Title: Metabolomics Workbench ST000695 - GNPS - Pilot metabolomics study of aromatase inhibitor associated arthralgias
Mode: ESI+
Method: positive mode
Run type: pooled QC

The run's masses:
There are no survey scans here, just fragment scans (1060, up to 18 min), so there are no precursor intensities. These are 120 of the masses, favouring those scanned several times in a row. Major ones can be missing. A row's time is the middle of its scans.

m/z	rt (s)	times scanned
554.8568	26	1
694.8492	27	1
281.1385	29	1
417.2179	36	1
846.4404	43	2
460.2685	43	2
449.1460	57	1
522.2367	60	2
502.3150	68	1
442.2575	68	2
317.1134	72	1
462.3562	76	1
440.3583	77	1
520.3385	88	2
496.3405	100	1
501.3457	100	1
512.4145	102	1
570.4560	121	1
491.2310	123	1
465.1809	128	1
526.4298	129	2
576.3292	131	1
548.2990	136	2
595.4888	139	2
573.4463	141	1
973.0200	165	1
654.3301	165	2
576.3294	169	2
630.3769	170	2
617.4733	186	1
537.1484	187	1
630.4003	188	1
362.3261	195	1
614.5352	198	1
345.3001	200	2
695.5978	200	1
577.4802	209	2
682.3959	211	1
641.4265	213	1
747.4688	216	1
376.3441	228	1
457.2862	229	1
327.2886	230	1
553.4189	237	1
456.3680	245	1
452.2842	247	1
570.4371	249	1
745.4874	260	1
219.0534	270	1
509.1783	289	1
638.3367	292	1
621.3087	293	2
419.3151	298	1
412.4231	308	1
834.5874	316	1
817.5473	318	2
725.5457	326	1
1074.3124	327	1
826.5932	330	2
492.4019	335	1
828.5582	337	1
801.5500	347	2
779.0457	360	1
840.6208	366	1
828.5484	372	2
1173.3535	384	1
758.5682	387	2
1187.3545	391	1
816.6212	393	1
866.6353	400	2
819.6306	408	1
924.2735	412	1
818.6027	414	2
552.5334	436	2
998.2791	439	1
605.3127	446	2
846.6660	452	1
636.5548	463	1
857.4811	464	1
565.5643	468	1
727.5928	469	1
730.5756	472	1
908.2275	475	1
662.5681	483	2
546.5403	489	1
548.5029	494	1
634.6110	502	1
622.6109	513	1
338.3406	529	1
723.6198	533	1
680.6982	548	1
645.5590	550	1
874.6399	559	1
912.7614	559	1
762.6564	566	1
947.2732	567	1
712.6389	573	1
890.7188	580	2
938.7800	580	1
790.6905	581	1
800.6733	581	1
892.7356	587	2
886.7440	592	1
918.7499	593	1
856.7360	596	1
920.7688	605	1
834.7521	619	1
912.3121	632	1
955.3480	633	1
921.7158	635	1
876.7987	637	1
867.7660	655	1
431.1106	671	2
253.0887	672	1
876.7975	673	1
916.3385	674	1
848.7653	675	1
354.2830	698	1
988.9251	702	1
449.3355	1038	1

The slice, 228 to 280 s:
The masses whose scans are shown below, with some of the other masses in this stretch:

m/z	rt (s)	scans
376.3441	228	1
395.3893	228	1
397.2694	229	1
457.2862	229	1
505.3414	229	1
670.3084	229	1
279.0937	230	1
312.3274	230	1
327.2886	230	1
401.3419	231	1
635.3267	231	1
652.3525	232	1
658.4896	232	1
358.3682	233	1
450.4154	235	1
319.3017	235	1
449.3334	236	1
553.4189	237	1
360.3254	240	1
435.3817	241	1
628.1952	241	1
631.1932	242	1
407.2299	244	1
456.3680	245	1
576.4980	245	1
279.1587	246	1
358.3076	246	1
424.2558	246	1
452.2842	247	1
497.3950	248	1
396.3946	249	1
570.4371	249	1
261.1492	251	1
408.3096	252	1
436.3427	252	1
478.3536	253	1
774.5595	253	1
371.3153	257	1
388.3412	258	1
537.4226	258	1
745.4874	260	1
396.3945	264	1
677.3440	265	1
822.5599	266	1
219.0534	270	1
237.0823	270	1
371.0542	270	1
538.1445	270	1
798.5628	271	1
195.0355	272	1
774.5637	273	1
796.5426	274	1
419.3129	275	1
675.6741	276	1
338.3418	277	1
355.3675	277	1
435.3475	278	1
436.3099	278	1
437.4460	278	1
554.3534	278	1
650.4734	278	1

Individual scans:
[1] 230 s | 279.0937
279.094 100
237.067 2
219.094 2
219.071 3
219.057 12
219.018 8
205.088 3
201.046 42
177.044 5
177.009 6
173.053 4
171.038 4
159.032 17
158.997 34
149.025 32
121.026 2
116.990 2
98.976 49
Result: Composition C18H16OP+; not identified further. Much of the strong signal is not assigned to this ion.

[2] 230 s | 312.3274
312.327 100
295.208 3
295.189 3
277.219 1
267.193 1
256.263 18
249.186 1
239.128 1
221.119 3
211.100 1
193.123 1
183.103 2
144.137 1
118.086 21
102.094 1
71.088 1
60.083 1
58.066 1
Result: Ion formula probably C20H42NO+. A better scan would help confirm this.

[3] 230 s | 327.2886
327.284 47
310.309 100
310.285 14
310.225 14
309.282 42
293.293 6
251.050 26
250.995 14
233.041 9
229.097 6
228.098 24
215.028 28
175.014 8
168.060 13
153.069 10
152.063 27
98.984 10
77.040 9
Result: Ion formula probably C20H39O3+.

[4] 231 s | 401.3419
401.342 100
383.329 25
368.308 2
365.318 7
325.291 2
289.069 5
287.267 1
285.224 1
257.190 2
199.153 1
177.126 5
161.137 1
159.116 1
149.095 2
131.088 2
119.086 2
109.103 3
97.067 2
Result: Fragment formulas: 383.329 C27H43O+, 365.318 C27H41+, 325.291 C24H37+, 177.126 C12H17O+. [M+H]+ of C27H44O2; best candidate, uncertain: 7alpha-Hydroxy-4-cholesten-3-one, CC(C)CCCC(C)C1CCC2C3C(O)C=C4CC(=O)CCC4(C)C3CCC12C. (p = 0.53).
Chance of each structure for C27H44O2 [M+H]+:
  0.53 7alpha-Hydroxy-4-cholesten-3-one, CC(C)CCCC(C)C1CCC2C3C(O)C=C4CC(=O)CCC4(C)C3CCC12C
  0.07 alfacalcidol, C=C1C(=CC=C2CCCC3(C)C2CCC3C(C)CCCC(C)C)CC(O)CC1O
  0.07 CC(C)CCCC(C)C1CCC2C3CC(O)C4=CC(=O)CCC4(C)C3CCC12C
  0.05 CC(C)CCCC(C)C1CCC2C3C4OC4C4=CC(O)CCC4(C)C3CCC12C
  0.05 CC(C)CCCC(C)C1CCC2C3CCC4=CC(=O)CC(O)C4(C)C3CCC12C
  0.23 none of these

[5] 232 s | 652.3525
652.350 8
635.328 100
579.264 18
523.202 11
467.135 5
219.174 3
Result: Mass differences fit NH3 to 635.328. Assigned ions: 635.328 C34H53O7P2+, 579.264 C30H45O7P2+, 523.202 C26H37O7P2+, 467.135 C22H29O7P2+. Ion formula probably C34H56NO7P2+. (p = 0.57)

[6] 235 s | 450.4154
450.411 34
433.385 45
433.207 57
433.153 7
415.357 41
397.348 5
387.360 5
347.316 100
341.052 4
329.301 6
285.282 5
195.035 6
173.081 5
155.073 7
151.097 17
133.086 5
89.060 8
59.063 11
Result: Fragments: 347.316 C20H43O4+, 151.097 C6H15O4+. C25H56NO5+; most likely C25H52O5 as [M+NH4]+. No structure assigned.

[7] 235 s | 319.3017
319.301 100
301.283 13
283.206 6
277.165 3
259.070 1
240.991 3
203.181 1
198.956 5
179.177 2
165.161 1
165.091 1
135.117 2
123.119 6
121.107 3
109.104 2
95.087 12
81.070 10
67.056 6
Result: By mass alone: 135.117 C10H15+, 81.070 C6H9+. No confident formula. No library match.

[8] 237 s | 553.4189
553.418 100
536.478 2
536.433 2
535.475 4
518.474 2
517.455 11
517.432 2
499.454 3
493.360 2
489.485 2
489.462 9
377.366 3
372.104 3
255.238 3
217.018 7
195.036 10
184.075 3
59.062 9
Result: Ion formula probably C31H57N2O6+. This ion alone may not settle the call.

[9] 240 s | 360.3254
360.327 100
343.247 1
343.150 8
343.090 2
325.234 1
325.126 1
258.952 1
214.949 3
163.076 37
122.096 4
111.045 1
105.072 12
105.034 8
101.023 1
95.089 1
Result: Fragment formulas: 122.096 C8H12N+, 105.034 C7H5O+. Composition C24H42NO+; not identified further.

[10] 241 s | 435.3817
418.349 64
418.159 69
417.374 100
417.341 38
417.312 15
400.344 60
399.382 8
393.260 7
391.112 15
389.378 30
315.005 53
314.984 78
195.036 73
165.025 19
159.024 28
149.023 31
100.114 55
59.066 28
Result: Mass differences fit H2O to 417.374, H2O + NH3 to 400.344, CH2O2 to 389.378. No confident formula. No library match.

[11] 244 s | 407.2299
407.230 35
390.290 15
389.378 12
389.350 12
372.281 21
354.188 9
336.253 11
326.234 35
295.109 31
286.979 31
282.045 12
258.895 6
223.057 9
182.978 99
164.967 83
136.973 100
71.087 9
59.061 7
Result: By mass alone: 59.061 C2H7N2+. No confident formula. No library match.

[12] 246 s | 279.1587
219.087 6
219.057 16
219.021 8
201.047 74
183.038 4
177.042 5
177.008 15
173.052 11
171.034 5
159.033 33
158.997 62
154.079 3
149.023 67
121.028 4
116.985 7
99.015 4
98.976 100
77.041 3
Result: Likely calcium adduct ion: CaC10H27N2O4+. (p = 0.73)

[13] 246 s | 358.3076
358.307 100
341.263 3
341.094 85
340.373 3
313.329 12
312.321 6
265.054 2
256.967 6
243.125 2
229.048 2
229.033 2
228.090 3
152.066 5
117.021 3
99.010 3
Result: Ion formula probably C22H41NNaO+. This ion alone may not settle the call.

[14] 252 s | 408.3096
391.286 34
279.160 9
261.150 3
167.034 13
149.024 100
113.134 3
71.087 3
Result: Mass differences fit NH3 to 391.286. C24H42NO4+; most likely C24H38O4 as [M+NH4]+. No structure assigned. (p = 0.87) Class: Benzene and substituted derivatives.

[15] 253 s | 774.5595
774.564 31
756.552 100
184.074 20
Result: Mass differences fit H2O to 756.552. Ion formula probably C42H81NO9P+. (p = 0.51)

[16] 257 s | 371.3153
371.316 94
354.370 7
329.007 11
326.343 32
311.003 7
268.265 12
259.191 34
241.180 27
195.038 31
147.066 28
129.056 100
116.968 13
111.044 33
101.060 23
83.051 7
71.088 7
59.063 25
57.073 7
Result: Composition C22H43O4+; not identified further. A better scan would help confirm this.

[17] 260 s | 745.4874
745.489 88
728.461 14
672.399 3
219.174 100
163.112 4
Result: Mass differences fit NH3 to 728.461. Assigned product ions: 728.461 C44H62N3O6+, 219.174 C15H23O+, 163.112 C11H15O+. [M+NH4]+ of C44H61N3O6; best candidate, uncertain: CC(C)(C)c1cc(Cn2c(=O)n(Cc3cc(C(C)(C)C)c(O)c(C(C)(C)C)c3)c(=O)n(Cc3cc(C(C)(C)C)c(O)c(C(C)(C)C)c3)c2=O)ccc1O. (p = 0.67). Class: Benzene and substituted derivatives.
Chance of each structure for C44H61N3O6 [M+NH4]+:
  0.67 CC(C)(C)c1cc(Cn2c(=O)n(Cc3cc(C(C)(C)C)c(O)c(C(C)(C)C)c3)c(=O)n(Cc3cc(C(C)(C)C)c(O)c(C(C)(C)C)c3)c2=O)ccc1O
  0.33 none of these

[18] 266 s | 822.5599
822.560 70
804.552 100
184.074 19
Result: Mass differences fit H2O to 804.552. Assigned product ions: 804.552 C46H79NO8P+, 184.074 C5H15NO4P+. Probably PC 38:6;O, C46H80NO9P, as [M+H]+. (p = 0.82)

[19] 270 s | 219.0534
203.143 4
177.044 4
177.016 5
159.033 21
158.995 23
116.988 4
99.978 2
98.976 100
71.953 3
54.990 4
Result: Reads as metal adduct ion. (p = 0.60)

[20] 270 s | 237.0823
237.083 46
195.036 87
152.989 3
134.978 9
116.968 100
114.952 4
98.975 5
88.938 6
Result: Reads as inorganic or metal-containing ion. (p = 0.93)

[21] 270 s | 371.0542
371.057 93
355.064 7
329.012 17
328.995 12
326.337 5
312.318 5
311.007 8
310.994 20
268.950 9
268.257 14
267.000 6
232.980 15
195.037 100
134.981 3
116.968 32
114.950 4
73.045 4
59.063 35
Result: Reads as siloxane background ion. A better scan would help confirm this. (p = 0.92)

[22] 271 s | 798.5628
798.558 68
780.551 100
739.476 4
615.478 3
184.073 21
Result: Mass differences fit H2O to 780.551. C44H81NO9P+; most likely C44H80NO9P as [M+H]+. No structure assigned. (p = 0.88) Class: Glycerophospholipids.

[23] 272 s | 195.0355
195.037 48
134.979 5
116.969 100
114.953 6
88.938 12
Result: Reads as inorganic or metal-containing ion. (p = 0.80)

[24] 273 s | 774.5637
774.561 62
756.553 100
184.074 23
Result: Mass differences fit H2O to 756.553. Assigned product ions: 756.553 C42H79NO8P+, 184.074 C5H15NO4P+. Probably PC 34:2;O, C42H80NO9P, as [M+H]+. (p = 0.75)

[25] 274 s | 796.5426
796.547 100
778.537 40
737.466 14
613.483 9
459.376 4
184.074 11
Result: Elutes with scan 24, and together they fit one molecule, C42H80NO9P, as [M+H]+ there and [M+Na]+ here. Mass differences fit H2O to 778.537. A weak lead: PC 34:2;O, C42H80NO9P, [M+Na]+. This ion alone may not settle the call. (p = 0.70)

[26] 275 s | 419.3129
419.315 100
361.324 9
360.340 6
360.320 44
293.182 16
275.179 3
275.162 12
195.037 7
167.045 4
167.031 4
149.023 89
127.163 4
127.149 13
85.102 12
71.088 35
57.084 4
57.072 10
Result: Tentatively Diisononyl phthalate, CC(C)CCCCCCOC(=O)c1ccccc1C(=O)OCCCCCCC(C)C or a related isomer (C26H42O4, [M+H]+). (p = 0.50) Class: Benzene and substituted derivatives. A better scan would help confirm this.

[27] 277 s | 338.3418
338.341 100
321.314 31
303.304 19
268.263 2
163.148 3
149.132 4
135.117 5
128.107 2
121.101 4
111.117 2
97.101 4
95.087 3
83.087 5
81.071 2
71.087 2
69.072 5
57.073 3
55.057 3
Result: Assigned ions: 321.314 C22H41O+, 303.304 C22H39+. C22H43NO, seen as [M+H]+: FA 22:1 amide. Compound class: fatty acid amide.

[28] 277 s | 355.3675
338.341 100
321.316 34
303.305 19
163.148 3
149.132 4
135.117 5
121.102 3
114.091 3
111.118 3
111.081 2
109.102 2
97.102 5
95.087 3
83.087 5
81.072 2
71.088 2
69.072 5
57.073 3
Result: Elutes with scan 27, and together they fit one molecule, C22H43NO, as [M+H]+ there and [M+NH4]+ here. So this ion is probably C22H47N2O+.

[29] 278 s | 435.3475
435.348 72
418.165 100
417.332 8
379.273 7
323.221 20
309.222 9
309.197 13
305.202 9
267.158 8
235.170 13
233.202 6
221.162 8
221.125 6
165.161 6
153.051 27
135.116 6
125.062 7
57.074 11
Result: Ion formula probably C27H47O4+. A better scan would help confirm this.

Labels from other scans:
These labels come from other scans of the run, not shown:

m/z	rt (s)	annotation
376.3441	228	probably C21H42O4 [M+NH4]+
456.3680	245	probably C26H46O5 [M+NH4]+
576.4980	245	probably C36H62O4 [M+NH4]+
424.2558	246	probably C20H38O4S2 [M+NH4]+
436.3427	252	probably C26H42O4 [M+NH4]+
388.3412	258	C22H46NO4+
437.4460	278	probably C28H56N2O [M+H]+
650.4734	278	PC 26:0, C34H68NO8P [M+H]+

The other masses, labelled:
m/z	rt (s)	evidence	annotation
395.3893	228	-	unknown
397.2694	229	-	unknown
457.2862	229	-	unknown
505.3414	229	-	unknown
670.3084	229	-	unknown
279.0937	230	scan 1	probably C18H16OP+ (the spectrum may be mixed)
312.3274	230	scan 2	tentatively C20H42NO+
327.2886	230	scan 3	tentatively C20H39O3+
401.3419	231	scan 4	tentatively 7alpha-Hydroxy-4-cholesten-3-one, C27H44O2 [M+H]+
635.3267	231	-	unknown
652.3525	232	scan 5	tentatively C34H56NO7P2+
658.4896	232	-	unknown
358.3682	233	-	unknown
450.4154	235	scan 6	probably C25H52O5 [M+NH4]+
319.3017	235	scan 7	unknown
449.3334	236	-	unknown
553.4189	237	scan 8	tentatively C31H57N2O6+
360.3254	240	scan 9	probably C24H42NO+
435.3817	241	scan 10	unknown
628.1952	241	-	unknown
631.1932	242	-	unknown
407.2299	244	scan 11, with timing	probably [M+H]+ of the molecule that gives 424.2558 (C20H38O4S2)
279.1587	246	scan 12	probably a calcium adduct ion
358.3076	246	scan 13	tentatively C22H41NNaO+
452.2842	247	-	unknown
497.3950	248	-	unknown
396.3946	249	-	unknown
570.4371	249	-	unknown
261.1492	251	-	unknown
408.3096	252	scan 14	probably C24H38O4 [M+NH4]+
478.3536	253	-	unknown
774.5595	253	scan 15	tentatively C42H81NO9P+
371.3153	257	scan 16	probably C22H43O4+
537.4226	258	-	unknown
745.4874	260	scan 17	tentatively CC(C)(C)c1cc(Cn2c(=O)n(Cc3cc(C(C)(C)C)c(O)c(C(C)(C)C)c3)c(=O)n(Cc3cc(C(C)(C)C)c(O)c(C(C)(C)C)c3)c2=O)ccc1O, C44H61N3O6 [M+NH4]+, usually a lab contaminant
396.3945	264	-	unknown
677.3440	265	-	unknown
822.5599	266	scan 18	likely PC 38:6;O, C46H80NO9P [M+H]+
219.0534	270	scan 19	probably a metal adduct ion
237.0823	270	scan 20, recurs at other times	probably an inorganic or metal-containing ion (perhaps background, or a peak's tail)
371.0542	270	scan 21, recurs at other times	probably a siloxane background ion (perhaps background, or a peak's tail)
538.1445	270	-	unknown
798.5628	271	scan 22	probably C44H80NO9P [M+H]+
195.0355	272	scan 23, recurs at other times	probably an inorganic or metal-containing ion (perhaps background, or a peak's tail)
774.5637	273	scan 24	likely PC 34:2;O, C42H80NO9P [M+H]+
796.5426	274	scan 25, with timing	probably [M+Na]+ of the molecule that gives 774.5637 (likely PC 34:2;O)
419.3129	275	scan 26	tentatively Diisononyl phthalate or an isomer, C26H42O4 [M+H]+, usually a lab contaminant
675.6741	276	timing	probably [2M+H]+ of the molecule that gives 338.3418 (putatively FA 22:1 amide), usually a lab contaminant
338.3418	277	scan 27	putatively FA 22:1 amide, C22H43NO [M+H]+, usually a lab contaminant
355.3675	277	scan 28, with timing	probably [M+NH4]+ of the molecule that gives 338.3418 (putatively FA 22:1 amide), usually a lab contaminant
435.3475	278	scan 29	tentatively C27H47O4+
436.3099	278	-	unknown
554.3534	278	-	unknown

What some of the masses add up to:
- At 246 s, 2 masses probably come from one molecule, C20H38O4S2: 424.2558 [M+NH4]+ and 407.2299 [M+H]+.
- At 273 s, 2 masses probably come from one molecule, likely PC 34:2;O (C42H80NO9P): 774.5637 [M+H]+ and 796.5426 [M+Na]+.
- At 277 s, 3 masses probably come from one molecule, putatively FA 22:1 amide (C22H43NO), usually a lab contaminant: 338.3418 [M+H]+, 355.3675 [M+NH4]+ and 675.6741 [2M+H]+.